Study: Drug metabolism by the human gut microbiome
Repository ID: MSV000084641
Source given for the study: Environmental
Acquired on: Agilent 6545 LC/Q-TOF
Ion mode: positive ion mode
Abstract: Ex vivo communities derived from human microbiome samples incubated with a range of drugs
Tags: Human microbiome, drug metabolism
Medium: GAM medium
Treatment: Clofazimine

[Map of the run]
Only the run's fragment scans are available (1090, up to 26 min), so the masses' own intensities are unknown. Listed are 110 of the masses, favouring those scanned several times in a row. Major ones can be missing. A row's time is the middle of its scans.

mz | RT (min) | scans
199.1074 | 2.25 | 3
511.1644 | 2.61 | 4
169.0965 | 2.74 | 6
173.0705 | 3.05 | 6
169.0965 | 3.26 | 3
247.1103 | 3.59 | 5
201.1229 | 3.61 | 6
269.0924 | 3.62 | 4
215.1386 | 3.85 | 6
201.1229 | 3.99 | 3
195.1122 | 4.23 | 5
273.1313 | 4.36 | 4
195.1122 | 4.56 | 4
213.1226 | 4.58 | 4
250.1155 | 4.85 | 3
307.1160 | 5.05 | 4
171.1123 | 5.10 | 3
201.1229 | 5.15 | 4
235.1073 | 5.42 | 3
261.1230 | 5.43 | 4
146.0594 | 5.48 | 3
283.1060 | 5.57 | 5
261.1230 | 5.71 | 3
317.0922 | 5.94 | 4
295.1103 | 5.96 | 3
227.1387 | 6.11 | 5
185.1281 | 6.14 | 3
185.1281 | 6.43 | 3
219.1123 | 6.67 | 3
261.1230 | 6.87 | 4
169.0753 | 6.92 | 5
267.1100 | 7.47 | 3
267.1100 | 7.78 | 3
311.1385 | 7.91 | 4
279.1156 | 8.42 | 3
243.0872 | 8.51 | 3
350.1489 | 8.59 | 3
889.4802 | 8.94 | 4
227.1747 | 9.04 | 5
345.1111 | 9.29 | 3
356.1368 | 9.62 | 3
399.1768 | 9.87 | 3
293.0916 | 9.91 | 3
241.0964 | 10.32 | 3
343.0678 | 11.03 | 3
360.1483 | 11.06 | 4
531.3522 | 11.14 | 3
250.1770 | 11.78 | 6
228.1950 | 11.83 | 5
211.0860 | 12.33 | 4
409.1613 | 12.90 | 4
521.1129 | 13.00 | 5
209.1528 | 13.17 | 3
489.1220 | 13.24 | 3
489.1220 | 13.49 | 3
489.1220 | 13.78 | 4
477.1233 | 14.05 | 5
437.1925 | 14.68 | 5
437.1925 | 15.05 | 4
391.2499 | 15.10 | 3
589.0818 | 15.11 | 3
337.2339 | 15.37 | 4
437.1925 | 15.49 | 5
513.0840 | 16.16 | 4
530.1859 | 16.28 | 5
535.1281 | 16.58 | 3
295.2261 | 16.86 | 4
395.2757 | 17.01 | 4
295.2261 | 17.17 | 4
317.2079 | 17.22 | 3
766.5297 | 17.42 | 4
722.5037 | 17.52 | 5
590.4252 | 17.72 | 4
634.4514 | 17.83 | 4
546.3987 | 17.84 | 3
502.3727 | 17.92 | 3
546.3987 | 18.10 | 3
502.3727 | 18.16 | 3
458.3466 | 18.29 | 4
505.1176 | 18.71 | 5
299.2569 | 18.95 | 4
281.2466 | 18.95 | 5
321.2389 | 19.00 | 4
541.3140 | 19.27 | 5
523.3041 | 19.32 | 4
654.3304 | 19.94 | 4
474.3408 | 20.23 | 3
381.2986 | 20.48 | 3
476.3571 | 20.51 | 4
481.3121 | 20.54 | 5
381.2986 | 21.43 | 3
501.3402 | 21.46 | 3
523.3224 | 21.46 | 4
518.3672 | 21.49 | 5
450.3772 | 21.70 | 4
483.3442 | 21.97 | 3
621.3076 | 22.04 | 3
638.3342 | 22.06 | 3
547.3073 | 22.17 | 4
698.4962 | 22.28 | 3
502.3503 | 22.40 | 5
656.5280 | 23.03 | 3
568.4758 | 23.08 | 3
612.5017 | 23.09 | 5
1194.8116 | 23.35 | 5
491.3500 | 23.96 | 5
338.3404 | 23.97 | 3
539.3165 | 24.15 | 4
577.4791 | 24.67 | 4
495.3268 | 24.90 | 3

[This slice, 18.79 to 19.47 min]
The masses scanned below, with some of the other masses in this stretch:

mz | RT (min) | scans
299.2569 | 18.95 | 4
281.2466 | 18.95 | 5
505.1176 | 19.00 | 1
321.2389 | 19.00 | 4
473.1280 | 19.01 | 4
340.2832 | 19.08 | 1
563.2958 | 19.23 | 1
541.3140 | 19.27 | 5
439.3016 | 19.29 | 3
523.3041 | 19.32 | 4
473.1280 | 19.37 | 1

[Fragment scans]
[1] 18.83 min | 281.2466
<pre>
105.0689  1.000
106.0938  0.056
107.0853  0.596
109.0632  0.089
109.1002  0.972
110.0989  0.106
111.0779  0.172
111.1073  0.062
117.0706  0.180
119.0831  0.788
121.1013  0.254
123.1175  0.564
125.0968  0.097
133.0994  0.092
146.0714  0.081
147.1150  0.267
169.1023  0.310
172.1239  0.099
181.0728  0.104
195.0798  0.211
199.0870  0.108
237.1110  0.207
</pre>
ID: The ion is C18H33O2+. This scan alone may not settle the call.

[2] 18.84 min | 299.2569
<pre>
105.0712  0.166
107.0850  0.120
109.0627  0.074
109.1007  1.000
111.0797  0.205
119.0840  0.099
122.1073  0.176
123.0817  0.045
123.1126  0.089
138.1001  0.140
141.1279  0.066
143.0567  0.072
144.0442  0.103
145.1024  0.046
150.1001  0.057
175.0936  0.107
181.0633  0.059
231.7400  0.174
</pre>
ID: Tentative composition C18H35O3+.
Peaks: m/z 107.0850 C8H11+ | m/z 109.1007 C8H13+ | m/z 111.0797 C7H11O+

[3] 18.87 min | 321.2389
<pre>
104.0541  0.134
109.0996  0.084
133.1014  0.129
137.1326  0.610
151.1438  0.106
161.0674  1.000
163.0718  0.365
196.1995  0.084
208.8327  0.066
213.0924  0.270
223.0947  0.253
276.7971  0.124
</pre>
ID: Tentative composition C18H34NaO3+. Another ion of the same compound would help confirm this. Some main peaks are unassigned, so the spectrum may be mixed.

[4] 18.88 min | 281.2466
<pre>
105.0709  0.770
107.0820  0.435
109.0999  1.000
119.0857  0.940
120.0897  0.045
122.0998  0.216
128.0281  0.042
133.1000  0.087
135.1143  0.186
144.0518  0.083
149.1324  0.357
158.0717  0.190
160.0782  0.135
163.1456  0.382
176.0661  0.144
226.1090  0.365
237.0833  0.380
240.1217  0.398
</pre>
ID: Likely formula C18H32O2 ([M+H]+, ion C18H33O2+).

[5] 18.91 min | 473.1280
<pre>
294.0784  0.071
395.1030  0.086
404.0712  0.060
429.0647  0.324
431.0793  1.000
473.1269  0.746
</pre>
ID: Likely formula C27H22Cl2N4 ([M+H]+, ion C27H23Cl2N4+).

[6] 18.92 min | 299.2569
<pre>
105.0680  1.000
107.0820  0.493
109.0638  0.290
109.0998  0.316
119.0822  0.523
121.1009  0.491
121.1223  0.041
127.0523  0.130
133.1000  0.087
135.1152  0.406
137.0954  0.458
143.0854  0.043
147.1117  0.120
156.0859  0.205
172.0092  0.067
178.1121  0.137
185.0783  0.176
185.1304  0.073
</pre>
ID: Tentative composition C18H35O3+. Some main peaks are unassigned, so the spectrum may be mixed.

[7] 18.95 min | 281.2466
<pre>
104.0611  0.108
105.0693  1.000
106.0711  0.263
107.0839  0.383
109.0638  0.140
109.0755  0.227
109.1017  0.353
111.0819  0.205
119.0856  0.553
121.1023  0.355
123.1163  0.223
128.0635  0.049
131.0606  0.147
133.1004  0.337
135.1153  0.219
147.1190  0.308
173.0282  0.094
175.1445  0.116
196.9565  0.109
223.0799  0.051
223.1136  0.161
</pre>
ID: Likely formula C18H32O2 ([M+H]+, ion C18H33O2+). This scan alone may not settle the call.
Peaks: m/z 104.0611 C8H8+• | m/z 105.0693 C8H9+ | m/z 109.0638 C7H9O+ | m/z 109.1017 C8H13+ | m/z 119.0856 C9H11+ | m/z 123.1163 C9H15+ | m/z 133.1004 C10H13+

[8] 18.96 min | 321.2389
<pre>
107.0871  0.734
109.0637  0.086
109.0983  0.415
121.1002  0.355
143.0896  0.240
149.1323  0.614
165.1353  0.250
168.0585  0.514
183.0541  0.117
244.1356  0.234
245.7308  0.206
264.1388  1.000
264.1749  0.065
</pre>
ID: The ion is C18H34NaO3+. Another ion of the same compound would help confirm this. Some main peaks are unassigned, so the spectrum may be mixed.

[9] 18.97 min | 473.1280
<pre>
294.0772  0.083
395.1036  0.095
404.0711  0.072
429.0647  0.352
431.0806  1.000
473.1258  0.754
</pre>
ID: Likely formula C27H22Cl2N4 ([M+H]+, ion C27H23Cl2N4+).
Peaks: m/z 294.0772 C17H13ClN3+ | m/z 395.1036 C24H16ClN4+ loss of C3H7Cl | m/z 404.0711 C23H16Cl2N3+ loss of C4H7N | m/z 429.0647 C24H15Cl2N4+ loss of C3H8 | m/z 431.0806 C24H17Cl2N4+ loss of C3H6 | m/z 473.1258 C27H23Cl2N4+ (precursor)

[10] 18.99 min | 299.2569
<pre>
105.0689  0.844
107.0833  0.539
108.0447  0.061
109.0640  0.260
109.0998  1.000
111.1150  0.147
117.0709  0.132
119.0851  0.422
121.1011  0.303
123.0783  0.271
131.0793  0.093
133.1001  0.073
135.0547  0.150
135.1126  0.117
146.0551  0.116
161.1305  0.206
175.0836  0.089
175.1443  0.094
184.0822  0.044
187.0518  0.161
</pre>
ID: The ion is C18H35O3+. This scan alone may not settle the call.
Peaks: m/z 105.0689 C8H9+ | m/z 109.0640 C7H9O+ | m/z 109.0998 C8H13+ | m/z 119.0851 C9H11+ | m/z 121.1011 C9H13+ | m/z 133.1001 C10H13+

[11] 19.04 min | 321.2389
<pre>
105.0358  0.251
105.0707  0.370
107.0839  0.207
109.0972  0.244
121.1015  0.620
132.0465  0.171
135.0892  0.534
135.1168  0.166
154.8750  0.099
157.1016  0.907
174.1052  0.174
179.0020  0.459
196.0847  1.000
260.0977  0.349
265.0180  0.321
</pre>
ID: The ion is C18H34NaO3+. Another ion of the same compound would help confirm this. Some main peaks are unassigned, so the spectrum may be mixed.

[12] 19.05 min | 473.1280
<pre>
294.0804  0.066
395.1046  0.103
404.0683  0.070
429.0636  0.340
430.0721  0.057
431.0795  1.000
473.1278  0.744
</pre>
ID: Likely formula C27H22Cl2N4 ([M+H]+, ion C27H23Cl2N4+).
Peaks: m/z 395.1046 C24H16ClN4+ loss of C3H7Cl | m/z 431.0795 C24H17Cl2N4+ loss of C3H6 | m/z 473.1278 C27H23Cl2N4+ (precursor)

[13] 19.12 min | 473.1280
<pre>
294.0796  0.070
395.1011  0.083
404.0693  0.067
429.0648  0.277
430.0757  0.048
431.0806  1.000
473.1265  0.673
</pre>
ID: Likely formula C27H22Cl2N4 ([M+H]+, ion C27H23Cl2N4+).
Peaks: m/z 404.0693 C23H16Cl2N3+ loss of C4H7N | m/z 429.0648 C24H15Cl2N4+ loss of C3H8 | m/z 431.0806 C24H17Cl2N4+ loss of C3H6 | m/z 473.1265 C27H23Cl2N4+ (precursor)

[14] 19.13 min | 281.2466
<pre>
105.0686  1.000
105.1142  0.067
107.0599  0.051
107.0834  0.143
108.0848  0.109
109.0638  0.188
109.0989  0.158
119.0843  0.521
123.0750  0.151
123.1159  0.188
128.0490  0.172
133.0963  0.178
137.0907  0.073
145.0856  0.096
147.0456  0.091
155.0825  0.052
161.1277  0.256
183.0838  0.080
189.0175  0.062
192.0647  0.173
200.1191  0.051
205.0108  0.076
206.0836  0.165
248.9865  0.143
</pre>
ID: The ion is C18H33O2+.
Peaks: m/z 105.0686 C8H9+ | m/z 109.0638 C7H9O+ | m/z 119.0843 C9H11+ | m/z 123.1159 C9H15+

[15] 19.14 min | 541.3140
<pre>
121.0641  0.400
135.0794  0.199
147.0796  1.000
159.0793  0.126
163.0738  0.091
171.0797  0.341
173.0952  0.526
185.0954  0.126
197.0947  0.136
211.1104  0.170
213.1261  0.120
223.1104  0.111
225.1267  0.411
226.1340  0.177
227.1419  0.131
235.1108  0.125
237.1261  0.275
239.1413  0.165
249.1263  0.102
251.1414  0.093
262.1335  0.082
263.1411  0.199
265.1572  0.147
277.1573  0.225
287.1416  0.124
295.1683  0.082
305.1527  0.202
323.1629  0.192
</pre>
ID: [M+H]+ of C32H44O7; best candidate, uncertain: Ciclesonide, CC(C)C(=O)OCC(=O)C12OC(C3CCCCC3)OC1CC1C3CCC4=CC(=O)C=CC4(C)C3C(O)CC12C. Class: Steroids and steroid derivatives.
Chance of each structure: Ciclesonide, CC(C)C(=O)OCC(=O)C12OC(C3CCCCC3)OC1CC1C3CCC4=CC(=O)C=CC4(C)C3C(O)CC12C as [M+H]+ 0.66 | CC(=O)C12OC(C3CCCCC3)OC1CC1C3CCC4=CC(=O)C(OC(=O)C(C)C)=CC4(C)C3C(O)CC12C as [M+H]+ 0.07 | CCCCCCOC(=O)OCC(=O)C12OC(CCC)OC1CC1C3CC=C4CC(=O)C=CC4(C)C3C(O)CC12C as [M+H-H2O]+ 0.05 | CC(C)C(=O)OCC(=O)C1C2CC3C4CCC5=CC(=O)C=C(OC(C6CCCCC6)O2)C5(C)C4C(O)CC31C as [M+H]+ 0.05 | something else 0.17
Peaks: m/z 121.0641 C8H9O+ | m/z 135.0794 C9H11O+ | m/z 147.0796 C10H11O+ | m/z 159.0793 C11H11O+ | m/z 163.0738 C10H11O2+ | m/z 171.0797 C12H11O+ | m/z 173.0952 C12H13O+ | m/z 185.0954 C13H13O+ | m/z 197.0947 C14H13O+ | m/z 211.1104 C15H15O+ | m/z 213.1261 C15H17O+ | m/z 223.1104 C16H15O+ | m/z 225.1267 C16H17O+ | m/z 226.1340 C16H18O+• | m/z 227.1419 C16H19O+ | m/z 235.1108 C17H15O+ | m/z 237.1261 C17H17O+ | m/z 239.1413 C17H19O+ | m/z 249.1263 C18H17O+ | m/z 251.1414 C18H19O+ | m/z 263.1411 C19H19O+ | m/z 265.1572 C19H21O+ | m/z 277.1573 C20H21O+ | m/z 287.1416 C21H19O+ | m/z 295.1683 C20H23O2+ | m/z 305.1527 C21H21O2+ | m/z 323.1629 C21H23O3+

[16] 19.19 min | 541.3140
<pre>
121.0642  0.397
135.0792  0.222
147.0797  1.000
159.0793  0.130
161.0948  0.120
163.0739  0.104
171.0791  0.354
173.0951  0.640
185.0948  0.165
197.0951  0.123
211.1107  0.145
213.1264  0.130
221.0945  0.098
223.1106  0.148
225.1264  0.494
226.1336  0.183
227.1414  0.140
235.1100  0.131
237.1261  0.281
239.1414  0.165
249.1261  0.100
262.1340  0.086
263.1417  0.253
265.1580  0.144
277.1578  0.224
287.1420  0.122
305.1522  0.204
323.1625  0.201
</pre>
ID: [M+H]+ of C32H44O7; best candidate, uncertain: Ciclesonide, CC(C)C(=O)OCC(=O)C12OC(C3CCCCC3)OC1CC1C3CCC4=CC(=O)C=CC4(C)C3C(O)CC12C.
Chance of each structure: Ciclesonide, CC(C)C(=O)OCC(=O)C12OC(C3CCCCC3)OC1CC1C3CCC4=CC(=O)C=CC4(C)C3C(O)CC12C as [M+H]+ 0.66 | CC(=O)C12OC(C3CCCCC3)OC1CC1C3CCC4=CC(=O)C(OC(=O)C(C)C)=CC4(C)C3C(O)CC12C as [M+H]+ 0.07 | CCCCCCOC(=O)OCC(=O)C12OC(CCC)OC1CC1C3CC=C4CC(=O)C=CC4(C)C3C(O)CC12C as [M+H-H2O]+ 0.05 | CC(C)C(=O)OCC(=O)C1C2CC3C4CCC5=CC(=O)C=C(OC(C6CCCCC6)O2)C5(C)C4C(O)CC31C as [M+H]+ 0.05 | something else 0.17
Peaks: m/z 121.0642 C8H9O+ | m/z 135.0792 C9H11O+ | m/z 147.0797 C10H11O+ | m/z 159.0793 C11H11O+ | m/z 161.0948 C11H13O+ | m/z 163.0739 C10H11O2+ | m/z 171.0791 C12H11O+ | m/z 173.0951 C12H13O+ | m/z 185.0948 C13H13O+ | m/z 197.0951 C14H13O+ | m/z 211.1107 C15H15O+ | m/z 213.1264 C15H17O+ | m/z 221.0945 C16H13O+ | m/z 223.1106 C16H15O+ | m/z 225.1264 C16H17O+ | m/z 226.1336 C16H18O+• | m/z 227.1414 C16H19O+ | m/z 235.1100 C17H15O+ | m/z 237.1261 C17H17O+ | m/z 239.1414 C17H19O+ | m/z 249.1261 C18H17O+ | m/z 263.1417 C19H19O+ | m/z 265.1580 C19H21O+ | m/z 277.1578 C20H21O+ | m/z 287.1420 C21H19O+ | m/z 305.1522 C21H21O2+ | m/z 323.1625 C21H23O3+

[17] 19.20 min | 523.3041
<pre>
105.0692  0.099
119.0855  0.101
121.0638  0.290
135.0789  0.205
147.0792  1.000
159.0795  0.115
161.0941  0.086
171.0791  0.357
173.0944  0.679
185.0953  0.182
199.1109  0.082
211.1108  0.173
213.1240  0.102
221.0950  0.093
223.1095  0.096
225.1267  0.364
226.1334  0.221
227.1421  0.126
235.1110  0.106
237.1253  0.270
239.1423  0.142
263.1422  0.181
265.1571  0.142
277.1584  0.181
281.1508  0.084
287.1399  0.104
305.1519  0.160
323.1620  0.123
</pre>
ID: Elutes with scan 15, and the two masses fit one molecule, C32H44O7, as [M+H]+ there and [M+H-H2O]+ here. Tentatively Ciclesonide, CC(C)C(=O)OCC(=O)C12OC(C3CCCCC3)OC1CC1C3CCC4=CC(=O)C=CC4(C)C3C(O)CC12C or a related isomer (C32H44O7, [M+H-H2O]+). Class: Steroids and steroid derivatives.
Peaks: m/z 105.0692 C8H9+ | m/z 119.0855 C9H11+ | m/z 121.0638 C8H9O+ | m/z 147.0792 C10H11O+ | m/z 159.0795 C11H11O+ | m/z 171.0791 C12H11O+ | m/z 185.0953 C13H13O+ | m/z 199.1109 C14H15O+ | m/z 211.1108 C15H15O+ | m/z 221.0950 C16H13O+ | m/z 225.1267 C16H17O+ | m/z 226.1334 C16H18O+• | m/z 227.1421 C16H19O+ | m/z 235.1110 C17H15O+ | m/z 239.1423 C17H19O+ | m/z 263.1422 C19H19O+ | m/z 265.1571 C19H21O+ | m/z 277.1584 C20H21O+ | m/z 305.1519 C21H21O2+ | m/z 323.1620 C21H23O3+

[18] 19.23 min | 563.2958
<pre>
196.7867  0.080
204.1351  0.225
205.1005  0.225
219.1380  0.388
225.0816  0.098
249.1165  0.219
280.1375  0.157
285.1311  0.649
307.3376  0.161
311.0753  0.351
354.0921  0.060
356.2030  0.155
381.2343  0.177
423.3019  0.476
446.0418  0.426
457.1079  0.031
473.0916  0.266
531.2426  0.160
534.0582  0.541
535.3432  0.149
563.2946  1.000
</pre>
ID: Appears at about the same time as scan 15, and together they fit one molecule, C32H44O7, as [M+H]+ there and [M+Na]+ here. So this ion is probably C32H44NaO7+.

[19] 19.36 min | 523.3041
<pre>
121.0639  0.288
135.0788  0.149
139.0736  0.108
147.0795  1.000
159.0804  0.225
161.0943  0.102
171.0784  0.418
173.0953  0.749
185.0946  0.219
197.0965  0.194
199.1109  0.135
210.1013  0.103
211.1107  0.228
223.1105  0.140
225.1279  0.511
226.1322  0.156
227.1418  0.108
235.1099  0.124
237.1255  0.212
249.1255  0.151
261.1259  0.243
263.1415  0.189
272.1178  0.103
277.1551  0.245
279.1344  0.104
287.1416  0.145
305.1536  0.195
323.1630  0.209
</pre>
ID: This mass peaks at the same time as that of scan 15, and together they fit one molecule, C32H44O7, as [M+H]+ there and [M+H-H2O]+ here. Tentatively Ciclesonide, CC(C)C(=O)OCC(=O)C12OC(C3CCCCC3)OC1CC1C3CCC4=CC(=O)C=CC4(C)C3C(O)CC12C or a related isomer (C32H44O7, [M+H-H2O]+). Class: Steroids and steroid derivatives.
Peaks: m/z 121.0639 C8H9O+ | m/z 147.0795 C10H11O+ | m/z 159.0804 C11H11O+ | m/z 173.0953 C12H13O+ | m/z 185.0946 C13H13O+ | m/z 199.1109 C14H15O+ | m/z 211.1107 C15H15O+ | m/z 223.1105 C16H15O+ | m/z 227.1418 C16H19O+ | m/z 235.1099 C17H15O+ | m/z 249.1255 C18H17O+ | m/z 261.1259 C19H17O+ | m/z 263.1415 C19H19O+ | m/z 272.1178 C20H16O+• | m/z 287.1416 C21H19O+ | m/z 323.1630 C21H23O3+

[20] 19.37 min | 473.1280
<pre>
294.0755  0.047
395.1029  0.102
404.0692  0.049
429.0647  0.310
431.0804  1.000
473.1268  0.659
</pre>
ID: Likely formula C27H22Cl2N4 ([M+H]+, ion C27H23Cl2N4+).
Peaks: m/z 404.0692 C23H16Cl2N3+ loss of C4H7N | m/z 429.0647 C24H15Cl2N4+ loss of C3H8 | m/z 431.0804 C24H17Cl2N4+ loss of C3H6 | m/z 473.1268 C27H23Cl2N4+ (precursor)

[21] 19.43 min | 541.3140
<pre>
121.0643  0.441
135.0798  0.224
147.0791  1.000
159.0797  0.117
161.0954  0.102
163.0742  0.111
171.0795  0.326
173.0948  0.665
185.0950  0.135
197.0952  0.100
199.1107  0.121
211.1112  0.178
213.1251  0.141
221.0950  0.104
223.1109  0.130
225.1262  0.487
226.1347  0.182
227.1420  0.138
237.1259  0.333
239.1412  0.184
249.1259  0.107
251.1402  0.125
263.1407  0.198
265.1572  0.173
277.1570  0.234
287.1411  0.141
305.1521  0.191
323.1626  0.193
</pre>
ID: [M+H]+ of C32H44O7; best candidate, uncertain: Ciclesonide, CC(C)C(=O)OCC(=O)C12OC(C3CCCCC3)OC1CC1C3CCC4=CC(=O)C=CC4(C)C3C(O)CC12C. Class: Steroids and steroid derivatives.
Chance of each structure: Ciclesonide, CC(C)C(=O)OCC(=O)C12OC(C3CCCCC3)OC1CC1C3CCC4=CC(=O)C=CC4(C)C3C(O)CC12C as [M+H]+ 0.66 | CC(=O)C12OC(C3CCCCC3)OC1CC1C3CCC4=CC(=O)C(OC(=O)C(C)C)=CC4(C)C3C(O)CC12C as [M+H]+ 0.07 | CCCCCCOC(=O)OCC(=O)C12OC(CCC)OC1CC1C3CC=C4CC(=O)C=CC4(C)C3C(O)CC12C as [M+H-H2O]+ 0.05 | CC(C)C(=O)OCC(=O)C1C2CC3C4CCC5=CC(=O)C=C(OC(C6CCCCC6)O2)C5(C)C4C(O)CC31C as [M+H]+ 0.05 | something else 0.17
Peaks: m/z 121.0643 C8H9O+ | m/z 135.0798 C9H11O+ | m/z 147.0791 C10H11O+ | m/z 159.0797 C11H11O+ | m/z 161.0954 C11H13O+ | m/z 163.0742 C10H11O2+ | m/z 171.0795 C12H11O+ | m/z 173.0948 C12H13O+ | m/z 185.0950 C13H13O+ | m/z 197.0952 C14H13O+ | m/z 199.1107 C14H15O+ | m/z 211.1112 C15H15O+ | m/z 221.0950 C16H13O+ | m/z 223.1109 C16H15O+ | m/z 225.1262 C16H17O+ | m/z 226.1347 C16H18O+• | m/z 227.1420 C16H19O+ | m/z 237.1259 C17H17O+ | m/z 239.1412 C17H19O+ | m/z 249.1259 C18H17O+ | m/z 265.1572 C19H21O+ | m/z 277.1570 C20H21O+ | m/z 287.1411 C21H19O+ | m/z 305.1521 C21H21O2+ | m/z 323.1626 C21H23O3+

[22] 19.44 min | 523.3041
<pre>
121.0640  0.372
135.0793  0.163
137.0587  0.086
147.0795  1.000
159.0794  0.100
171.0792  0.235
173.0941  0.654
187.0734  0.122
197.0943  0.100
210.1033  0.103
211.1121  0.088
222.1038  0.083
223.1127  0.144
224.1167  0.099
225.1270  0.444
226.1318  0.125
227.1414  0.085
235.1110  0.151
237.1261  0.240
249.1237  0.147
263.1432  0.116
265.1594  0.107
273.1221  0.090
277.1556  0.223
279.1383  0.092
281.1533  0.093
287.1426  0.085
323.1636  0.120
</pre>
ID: This mass peaks at the same time as that of scan 15, and together they fit one molecule, C32H44O7, as [M+H]+ there and [M+H-H2O]+ here. Tentatively Ciclesonide, CC(C)C(=O)OCC(=O)C12OC(C3CCCCC3)OC1CC1C3CCC4=CC(=O)C=CC4(C)C3C(O)CC12C or a related isomer (C32H44O7, [M+H-H2O]+).
Peaks: m/z 121.0640 C8H9O+ | m/z 135.0793 C9H11O+ | m/z 137.0587 C8H9O2+ | m/z 147.0795 C10H11O+ | m/z 159.0794 C11H11O+ | m/z 171.0792 C12H11O+ | m/z 210.1033 C15H14O+• | m/z 225.1270 C16H17O+ | m/z 227.1414 C16H19O+ | m/z 235.1110 C17H15O+ | m/z 237.1261 C17H17O+ | m/z 281.1533 C19H21O2+ | m/z 287.1426 C21H19O+ | m/z 323.1636 C21H23O3+

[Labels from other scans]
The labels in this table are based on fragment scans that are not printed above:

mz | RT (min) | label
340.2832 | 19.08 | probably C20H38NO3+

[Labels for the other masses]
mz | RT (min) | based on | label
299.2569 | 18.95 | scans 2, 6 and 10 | tentatively C18H35O3+
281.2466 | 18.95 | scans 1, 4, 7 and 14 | probably C18H32O2 [M+H]+
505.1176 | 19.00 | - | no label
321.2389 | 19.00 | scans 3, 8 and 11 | tentatively C18H34NaO3+ (the spectrum may be mixed)
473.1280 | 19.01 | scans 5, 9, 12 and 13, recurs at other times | probably C27H22Cl2N4 [M+H]+ (perhaps background, or a peak's tail)
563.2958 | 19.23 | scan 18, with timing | probably [M+Na]+ of the molecule that gives 541.3140 (tentatively Ciclesonide)
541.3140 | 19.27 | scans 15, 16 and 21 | tentatively Ciclesonide, C32H44O7 [M+H]+
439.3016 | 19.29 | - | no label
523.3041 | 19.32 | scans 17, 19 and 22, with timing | probably [M+H-H2O]+ of the molecule that gives 541.3140 (tentatively Ciclesonide)
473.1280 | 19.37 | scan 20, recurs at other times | probably C27H22Cl2N4 [M+H]+ (perhaps background, or a peak's tail)

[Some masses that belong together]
- At 19.27 min, 3 masses probably come from one molecule, tentatively Ciclesonide (C32H44O7): 541.3140 [M+H]+, 563.2958 [M+Na]+ and 523.3041 [M+H-H2O]+.